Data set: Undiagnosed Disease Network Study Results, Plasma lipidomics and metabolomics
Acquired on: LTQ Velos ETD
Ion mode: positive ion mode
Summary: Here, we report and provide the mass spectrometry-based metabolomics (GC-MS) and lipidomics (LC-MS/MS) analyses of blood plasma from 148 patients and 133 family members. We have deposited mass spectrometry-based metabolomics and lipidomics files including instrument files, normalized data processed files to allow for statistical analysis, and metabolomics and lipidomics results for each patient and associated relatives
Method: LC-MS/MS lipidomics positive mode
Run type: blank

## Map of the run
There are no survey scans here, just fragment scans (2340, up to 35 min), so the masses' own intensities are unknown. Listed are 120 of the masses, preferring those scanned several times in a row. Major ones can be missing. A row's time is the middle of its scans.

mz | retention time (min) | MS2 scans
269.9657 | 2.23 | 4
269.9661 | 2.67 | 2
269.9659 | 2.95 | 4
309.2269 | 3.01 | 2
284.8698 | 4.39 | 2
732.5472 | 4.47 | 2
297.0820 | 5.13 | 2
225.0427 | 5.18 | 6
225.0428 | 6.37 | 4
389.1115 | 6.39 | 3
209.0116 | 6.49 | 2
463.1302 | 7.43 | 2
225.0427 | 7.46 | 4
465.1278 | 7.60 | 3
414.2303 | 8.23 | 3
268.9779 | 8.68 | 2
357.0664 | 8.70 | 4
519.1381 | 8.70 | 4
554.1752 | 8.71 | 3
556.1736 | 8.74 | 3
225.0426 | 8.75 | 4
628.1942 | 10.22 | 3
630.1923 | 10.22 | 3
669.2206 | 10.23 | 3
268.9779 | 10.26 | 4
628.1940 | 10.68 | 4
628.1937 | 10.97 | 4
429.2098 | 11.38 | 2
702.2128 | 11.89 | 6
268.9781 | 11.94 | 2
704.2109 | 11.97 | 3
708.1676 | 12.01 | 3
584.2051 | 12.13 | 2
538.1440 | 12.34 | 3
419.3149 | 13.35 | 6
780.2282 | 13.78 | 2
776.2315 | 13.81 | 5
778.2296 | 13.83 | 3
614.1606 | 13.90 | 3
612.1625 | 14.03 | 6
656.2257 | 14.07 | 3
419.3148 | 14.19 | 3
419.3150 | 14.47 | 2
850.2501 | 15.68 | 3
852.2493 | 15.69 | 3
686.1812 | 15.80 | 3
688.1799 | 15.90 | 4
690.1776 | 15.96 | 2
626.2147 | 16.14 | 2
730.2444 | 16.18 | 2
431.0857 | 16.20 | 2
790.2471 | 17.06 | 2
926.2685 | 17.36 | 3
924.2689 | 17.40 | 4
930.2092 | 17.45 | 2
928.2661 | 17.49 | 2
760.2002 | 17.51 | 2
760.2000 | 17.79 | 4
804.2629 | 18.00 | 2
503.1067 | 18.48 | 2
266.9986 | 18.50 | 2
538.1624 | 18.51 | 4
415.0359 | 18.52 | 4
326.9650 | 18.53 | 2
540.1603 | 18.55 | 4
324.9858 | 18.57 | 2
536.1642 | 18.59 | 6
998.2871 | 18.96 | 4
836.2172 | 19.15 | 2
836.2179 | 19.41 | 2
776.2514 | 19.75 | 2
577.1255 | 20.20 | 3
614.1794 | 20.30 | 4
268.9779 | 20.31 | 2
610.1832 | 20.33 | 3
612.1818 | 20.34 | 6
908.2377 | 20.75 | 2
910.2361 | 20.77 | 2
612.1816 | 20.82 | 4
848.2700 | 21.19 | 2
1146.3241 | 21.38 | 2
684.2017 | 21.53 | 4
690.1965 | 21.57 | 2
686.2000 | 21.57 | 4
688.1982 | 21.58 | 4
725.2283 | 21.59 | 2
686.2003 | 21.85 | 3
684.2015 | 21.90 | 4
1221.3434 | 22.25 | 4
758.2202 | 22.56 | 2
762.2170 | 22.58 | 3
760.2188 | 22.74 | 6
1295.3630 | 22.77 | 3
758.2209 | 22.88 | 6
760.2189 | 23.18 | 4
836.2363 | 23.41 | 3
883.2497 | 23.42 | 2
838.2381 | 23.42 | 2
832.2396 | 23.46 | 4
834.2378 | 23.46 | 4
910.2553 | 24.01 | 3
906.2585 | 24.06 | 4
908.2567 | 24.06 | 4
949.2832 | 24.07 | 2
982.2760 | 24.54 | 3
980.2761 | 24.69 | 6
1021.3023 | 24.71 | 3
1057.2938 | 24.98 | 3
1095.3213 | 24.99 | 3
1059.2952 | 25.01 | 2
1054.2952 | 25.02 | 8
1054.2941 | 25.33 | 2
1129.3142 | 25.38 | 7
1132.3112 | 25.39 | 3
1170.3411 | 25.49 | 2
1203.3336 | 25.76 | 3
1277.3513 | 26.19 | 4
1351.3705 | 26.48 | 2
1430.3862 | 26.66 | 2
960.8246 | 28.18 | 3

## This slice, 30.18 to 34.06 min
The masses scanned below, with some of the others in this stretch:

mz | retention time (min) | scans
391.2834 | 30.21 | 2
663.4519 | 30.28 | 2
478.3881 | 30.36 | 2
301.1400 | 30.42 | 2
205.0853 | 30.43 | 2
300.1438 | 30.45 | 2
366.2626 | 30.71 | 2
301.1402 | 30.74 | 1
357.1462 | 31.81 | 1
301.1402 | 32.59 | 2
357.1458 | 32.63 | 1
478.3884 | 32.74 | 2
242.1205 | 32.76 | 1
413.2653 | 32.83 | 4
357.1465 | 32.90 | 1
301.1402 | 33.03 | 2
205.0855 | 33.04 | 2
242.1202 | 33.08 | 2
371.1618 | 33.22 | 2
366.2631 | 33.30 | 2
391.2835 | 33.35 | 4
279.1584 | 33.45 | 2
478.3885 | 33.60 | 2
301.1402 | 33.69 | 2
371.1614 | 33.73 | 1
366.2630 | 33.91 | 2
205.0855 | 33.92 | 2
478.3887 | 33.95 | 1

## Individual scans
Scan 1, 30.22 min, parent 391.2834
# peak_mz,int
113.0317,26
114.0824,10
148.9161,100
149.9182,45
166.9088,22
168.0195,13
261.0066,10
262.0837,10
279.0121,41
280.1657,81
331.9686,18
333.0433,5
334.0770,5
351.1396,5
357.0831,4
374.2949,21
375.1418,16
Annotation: Ion formula C24H39O4+; adduct and structure open. This scan alone may not settle the call. Much of the strong signal is not assigned to this ion.

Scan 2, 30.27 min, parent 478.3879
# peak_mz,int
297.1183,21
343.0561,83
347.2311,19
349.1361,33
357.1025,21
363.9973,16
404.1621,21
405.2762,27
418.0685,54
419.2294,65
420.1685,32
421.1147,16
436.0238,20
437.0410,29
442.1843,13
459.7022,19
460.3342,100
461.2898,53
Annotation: Best ion formula, uncertain: C29H52NO4+. Much of the strong signal is not assigned to this ion.

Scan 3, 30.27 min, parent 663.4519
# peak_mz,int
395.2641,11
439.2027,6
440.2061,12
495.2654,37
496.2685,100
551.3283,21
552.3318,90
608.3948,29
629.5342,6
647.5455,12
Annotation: [M+H]+ of C42H63O4P, probably Tris(2,4-di-tert-butylphenyl)phosphate, CC(C)(C)c1ccc(OP(=O)(Oc2ccc(C(C)(C)C)cc2C(C)(C)C)Oc2ccc(C(C)(C)C)cc2C(C)(C)C)c(C(C)(C)C)c1.

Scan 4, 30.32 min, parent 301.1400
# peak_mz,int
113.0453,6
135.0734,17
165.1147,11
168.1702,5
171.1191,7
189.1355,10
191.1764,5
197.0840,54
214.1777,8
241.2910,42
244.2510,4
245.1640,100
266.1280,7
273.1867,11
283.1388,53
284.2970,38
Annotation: Best ion formula, uncertain: C16H22NaO4+. This scan alone may not settle the call. Much of the strong signal is not assigned to this ion.

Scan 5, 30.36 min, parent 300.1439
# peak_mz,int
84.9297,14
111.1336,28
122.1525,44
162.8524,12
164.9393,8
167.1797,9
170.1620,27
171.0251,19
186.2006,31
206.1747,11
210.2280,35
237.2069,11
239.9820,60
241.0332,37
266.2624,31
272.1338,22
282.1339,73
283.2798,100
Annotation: Mass differences fit H2O to 282.1339. No formula scored well. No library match.

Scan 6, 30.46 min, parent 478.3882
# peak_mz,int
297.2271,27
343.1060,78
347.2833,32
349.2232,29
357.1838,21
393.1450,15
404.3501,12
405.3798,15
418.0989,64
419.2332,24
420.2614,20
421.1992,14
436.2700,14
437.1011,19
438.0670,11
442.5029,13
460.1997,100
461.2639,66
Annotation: Best ion formula, uncertain: C29H52NO4+. This scan alone may not settle the call. Much of the strong signal is not assigned to this ion.

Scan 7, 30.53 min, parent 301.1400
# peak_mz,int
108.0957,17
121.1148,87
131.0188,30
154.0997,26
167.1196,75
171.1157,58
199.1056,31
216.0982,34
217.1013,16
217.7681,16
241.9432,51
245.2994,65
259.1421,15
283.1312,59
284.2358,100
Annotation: Best ion formula, uncertain: C16H22NaO4+. This scan alone may not settle the call.

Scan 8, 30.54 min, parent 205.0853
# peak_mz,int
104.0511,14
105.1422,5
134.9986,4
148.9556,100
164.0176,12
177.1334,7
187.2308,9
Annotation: Best ion formula, uncertain: C12H13O3+. This scan alone may not settle the call. Much of the strong signal is not assigned to this ion.

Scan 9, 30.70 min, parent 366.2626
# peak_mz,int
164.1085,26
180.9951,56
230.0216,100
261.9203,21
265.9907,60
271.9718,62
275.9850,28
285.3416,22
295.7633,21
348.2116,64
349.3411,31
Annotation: Best ion formula, uncertain: C21H36NO4+. This scan alone may not settle the call.

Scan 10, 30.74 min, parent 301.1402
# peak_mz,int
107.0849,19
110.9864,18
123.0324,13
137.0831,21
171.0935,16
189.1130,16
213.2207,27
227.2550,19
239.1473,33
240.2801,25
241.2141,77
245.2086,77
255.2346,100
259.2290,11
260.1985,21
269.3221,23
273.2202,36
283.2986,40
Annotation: Best ion formula, uncertain: C16H22NaO4+. This scan alone may not settle the call. Much of the strong signal is not assigned to this ion.

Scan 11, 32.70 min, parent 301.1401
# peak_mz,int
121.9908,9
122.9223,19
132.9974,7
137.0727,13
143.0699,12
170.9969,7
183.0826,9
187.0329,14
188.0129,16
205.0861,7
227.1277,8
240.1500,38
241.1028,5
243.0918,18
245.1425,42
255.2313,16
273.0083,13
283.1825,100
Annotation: Best ion formula, uncertain: C16H22NaO4+. This scan alone may not settle the call.

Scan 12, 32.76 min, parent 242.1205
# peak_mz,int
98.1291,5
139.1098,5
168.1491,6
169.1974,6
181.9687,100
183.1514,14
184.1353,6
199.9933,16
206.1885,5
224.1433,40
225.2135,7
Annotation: Best ion formula, uncertain: C12H20NO2S+. This scan alone may not settle the call. Much of the strong signal is not assigned to this ion.

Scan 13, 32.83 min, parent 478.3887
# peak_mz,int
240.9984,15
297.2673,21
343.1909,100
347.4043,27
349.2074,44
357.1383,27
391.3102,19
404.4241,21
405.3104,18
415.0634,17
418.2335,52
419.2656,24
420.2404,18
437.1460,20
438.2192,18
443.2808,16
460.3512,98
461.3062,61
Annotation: Best ion formula, uncertain: C29H52NO4+. This scan alone may not settle the call. Much of the strong signal is not assigned to this ion.

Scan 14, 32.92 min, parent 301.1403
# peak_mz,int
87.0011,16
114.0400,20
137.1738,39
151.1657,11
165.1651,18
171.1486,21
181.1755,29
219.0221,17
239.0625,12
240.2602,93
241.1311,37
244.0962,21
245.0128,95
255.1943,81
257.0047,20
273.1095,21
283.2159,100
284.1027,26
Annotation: Best ion formula, uncertain: C16H22NaO4+. This scan alone may not settle the call. Much of the strong signal is not assigned to this ion.

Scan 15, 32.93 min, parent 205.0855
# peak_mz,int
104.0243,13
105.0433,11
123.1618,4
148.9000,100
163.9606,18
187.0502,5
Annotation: Best ion formula, uncertain: C12H13O3+. This scan alone may not settle the call. Much of the strong signal is not assigned to this ion.

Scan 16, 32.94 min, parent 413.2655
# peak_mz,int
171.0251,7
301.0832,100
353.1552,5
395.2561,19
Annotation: Ion formula C24H38NaO4+; adduct and structure open. Another ion of the same compound would help confirm this. Much of the strong signal is not assigned to this ion.

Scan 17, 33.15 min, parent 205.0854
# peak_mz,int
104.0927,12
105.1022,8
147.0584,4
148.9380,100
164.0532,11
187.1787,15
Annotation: Ion formula C12H13O3+; adduct and structure open. This scan alone may not settle the call. Much of the strong signal is not assigned to this ion.

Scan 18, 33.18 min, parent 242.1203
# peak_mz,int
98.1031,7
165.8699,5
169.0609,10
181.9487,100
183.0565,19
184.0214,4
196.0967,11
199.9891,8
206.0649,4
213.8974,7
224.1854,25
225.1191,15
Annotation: Best ion formula, uncertain: C12H20NO2S+. This scan alone may not settle the call. Much of the strong signal is not assigned to this ion.

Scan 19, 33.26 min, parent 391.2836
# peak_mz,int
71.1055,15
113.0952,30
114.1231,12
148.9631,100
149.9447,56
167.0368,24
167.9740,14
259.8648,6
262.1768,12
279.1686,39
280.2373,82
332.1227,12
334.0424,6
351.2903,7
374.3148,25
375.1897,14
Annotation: Best ion formula, uncertain: C24H39O4+. Much of the strong signal is not assigned to this ion.

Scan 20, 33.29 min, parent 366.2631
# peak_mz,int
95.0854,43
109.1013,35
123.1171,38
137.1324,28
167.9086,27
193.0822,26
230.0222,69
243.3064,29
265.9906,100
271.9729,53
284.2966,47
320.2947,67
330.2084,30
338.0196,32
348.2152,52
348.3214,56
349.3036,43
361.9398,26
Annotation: Best ion formula, uncertain: C21H36NO4+. This scan alone may not settle the call.

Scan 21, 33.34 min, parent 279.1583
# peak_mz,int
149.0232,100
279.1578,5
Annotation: Ion C16H23O4+, likely [M+H]+ of C16H22O4; structure open. Likely class: Benzene and substituted derivatives.
Possible structures for C16H22O4 [M+H]+ (probability): Octyl hydrogen phthalate, CCCCCCCCOC(=O)c1ccccc1C(=O)O 0.25 | Diisobutyl phthalate, CC(C)COC(=O)c1ccccc1C(=O)OCC(C)C 0.06 | Dibutyl phthalate, CCCCOC(=O)c1ccccc1C(=O)OCCCC 0.06 | not listed 0.63
Annotated peaks: 149.0232: C8H5O3+ | 279.1578: C16H23O4+ precursor

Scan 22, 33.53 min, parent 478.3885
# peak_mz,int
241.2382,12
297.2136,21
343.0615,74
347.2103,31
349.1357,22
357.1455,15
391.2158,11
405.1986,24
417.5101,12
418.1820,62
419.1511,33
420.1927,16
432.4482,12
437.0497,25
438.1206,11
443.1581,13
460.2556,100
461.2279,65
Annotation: Best ion formula, uncertain: C29H52NO4+. Much of the strong signal is not assigned to this ion.

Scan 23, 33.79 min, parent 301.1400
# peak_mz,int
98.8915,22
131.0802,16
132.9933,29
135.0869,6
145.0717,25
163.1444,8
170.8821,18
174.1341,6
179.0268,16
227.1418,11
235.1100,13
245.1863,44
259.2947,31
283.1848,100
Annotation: Best ion formula, uncertain: C16H22NaO4+. This scan alone may not settle the call.

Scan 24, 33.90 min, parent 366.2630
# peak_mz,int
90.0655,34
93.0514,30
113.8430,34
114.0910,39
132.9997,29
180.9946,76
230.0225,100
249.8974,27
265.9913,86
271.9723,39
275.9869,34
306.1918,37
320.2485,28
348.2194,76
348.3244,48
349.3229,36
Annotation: Best ion formula, uncertain: C21H36NO4+. This scan alone may not settle the call.

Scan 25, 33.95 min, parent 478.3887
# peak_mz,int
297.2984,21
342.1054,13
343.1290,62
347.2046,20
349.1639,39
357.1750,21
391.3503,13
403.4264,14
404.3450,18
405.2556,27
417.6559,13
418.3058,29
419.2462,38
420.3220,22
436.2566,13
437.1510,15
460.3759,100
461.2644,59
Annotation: Best ion formula, uncertain: C29H52NO4+. Much of the strong signal is not assigned to this ion.

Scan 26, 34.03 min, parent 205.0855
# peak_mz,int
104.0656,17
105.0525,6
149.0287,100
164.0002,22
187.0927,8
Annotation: Best ion formula, uncertain: C12H13O3+. Much of the strong signal is not assigned to this ion.

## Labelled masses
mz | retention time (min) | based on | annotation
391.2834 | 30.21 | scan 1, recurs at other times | probably C24H39O4+ (the spectrum may be mixed) (perhaps background, or a peak's tail)
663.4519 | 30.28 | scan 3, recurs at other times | likely Tris(2,4-di-tert-butylphenyl)phosphate, C42H63O4P [M+H]+, usually a lab contaminant (perhaps background, or a peak's tail)
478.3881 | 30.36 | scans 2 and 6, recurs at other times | tentatively C29H52NO4+ (the spectrum may be mixed) (perhaps background, or a peak's tail)
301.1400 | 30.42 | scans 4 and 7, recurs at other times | tentatively C16H22NaO4+ (the spectrum may be mixed) (perhaps background, or a peak's tail)
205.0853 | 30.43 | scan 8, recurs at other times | tentatively C12H13O3+ (the spectrum may be mixed) (perhaps background, or a peak's tail)
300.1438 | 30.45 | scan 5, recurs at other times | unlabelled (perhaps background, or a peak's tail)
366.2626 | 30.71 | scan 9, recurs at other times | tentatively C21H36NO4+ (perhaps background, or a peak's tail)
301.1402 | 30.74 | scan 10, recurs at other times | tentatively C16H22NaO4+ (the spectrum may be mixed) (perhaps background, or a peak's tail)
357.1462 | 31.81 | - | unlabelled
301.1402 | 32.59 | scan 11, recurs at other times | tentatively C16H22NaO4+ (perhaps background, or a peak's tail)
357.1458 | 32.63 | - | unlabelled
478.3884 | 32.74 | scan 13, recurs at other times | tentatively C29H52NO4+ (the spectrum may be mixed) (perhaps background, or a peak's tail)
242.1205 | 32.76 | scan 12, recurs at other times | tentatively C12H20NO2S+ (the spectrum may be mixed) (perhaps background, or a peak's tail)
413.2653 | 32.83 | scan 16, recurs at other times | probably C24H38NaO4+ (the spectrum may be mixed) (perhaps background, or a peak's tail)
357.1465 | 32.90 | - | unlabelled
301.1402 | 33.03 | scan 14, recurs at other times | tentatively C16H22NaO4+ (the spectrum may be mixed) (perhaps background, or a peak's tail)
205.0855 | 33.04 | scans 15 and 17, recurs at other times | tentatively C12H13O3+ (the spectrum may be mixed) (perhaps background, or a peak's tail)
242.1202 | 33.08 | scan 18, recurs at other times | tentatively C12H20NO2S+ (the spectrum may be mixed) (perhaps background, or a peak's tail)
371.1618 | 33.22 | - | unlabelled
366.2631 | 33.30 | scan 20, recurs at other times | tentatively C21H36NO4+ (perhaps background, or a peak's tail)
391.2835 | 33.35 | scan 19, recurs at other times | tentatively C24H39O4+ (the spectrum may be mixed) (perhaps background, or a peak's tail)
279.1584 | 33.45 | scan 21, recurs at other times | probably C16H22O4 [M+H]+ (perhaps background, or a peak's tail)
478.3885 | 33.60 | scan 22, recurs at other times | tentatively C29H52NO4+ (the spectrum may be mixed) (perhaps background, or a peak's tail)
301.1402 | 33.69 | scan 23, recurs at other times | tentatively C16H22NaO4+ (perhaps background, or a peak's tail)
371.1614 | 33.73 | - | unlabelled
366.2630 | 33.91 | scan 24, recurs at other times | tentatively C21H36NO4+ (perhaps background, or a peak's tail)
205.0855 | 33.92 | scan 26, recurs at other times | tentatively C12H13O3+ (the spectrum may be mixed) (perhaps background, or a peak's tail)
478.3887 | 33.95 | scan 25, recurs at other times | tentatively C29H52NO4+ (the spectrum may be mixed) (perhaps background, or a peak's tail)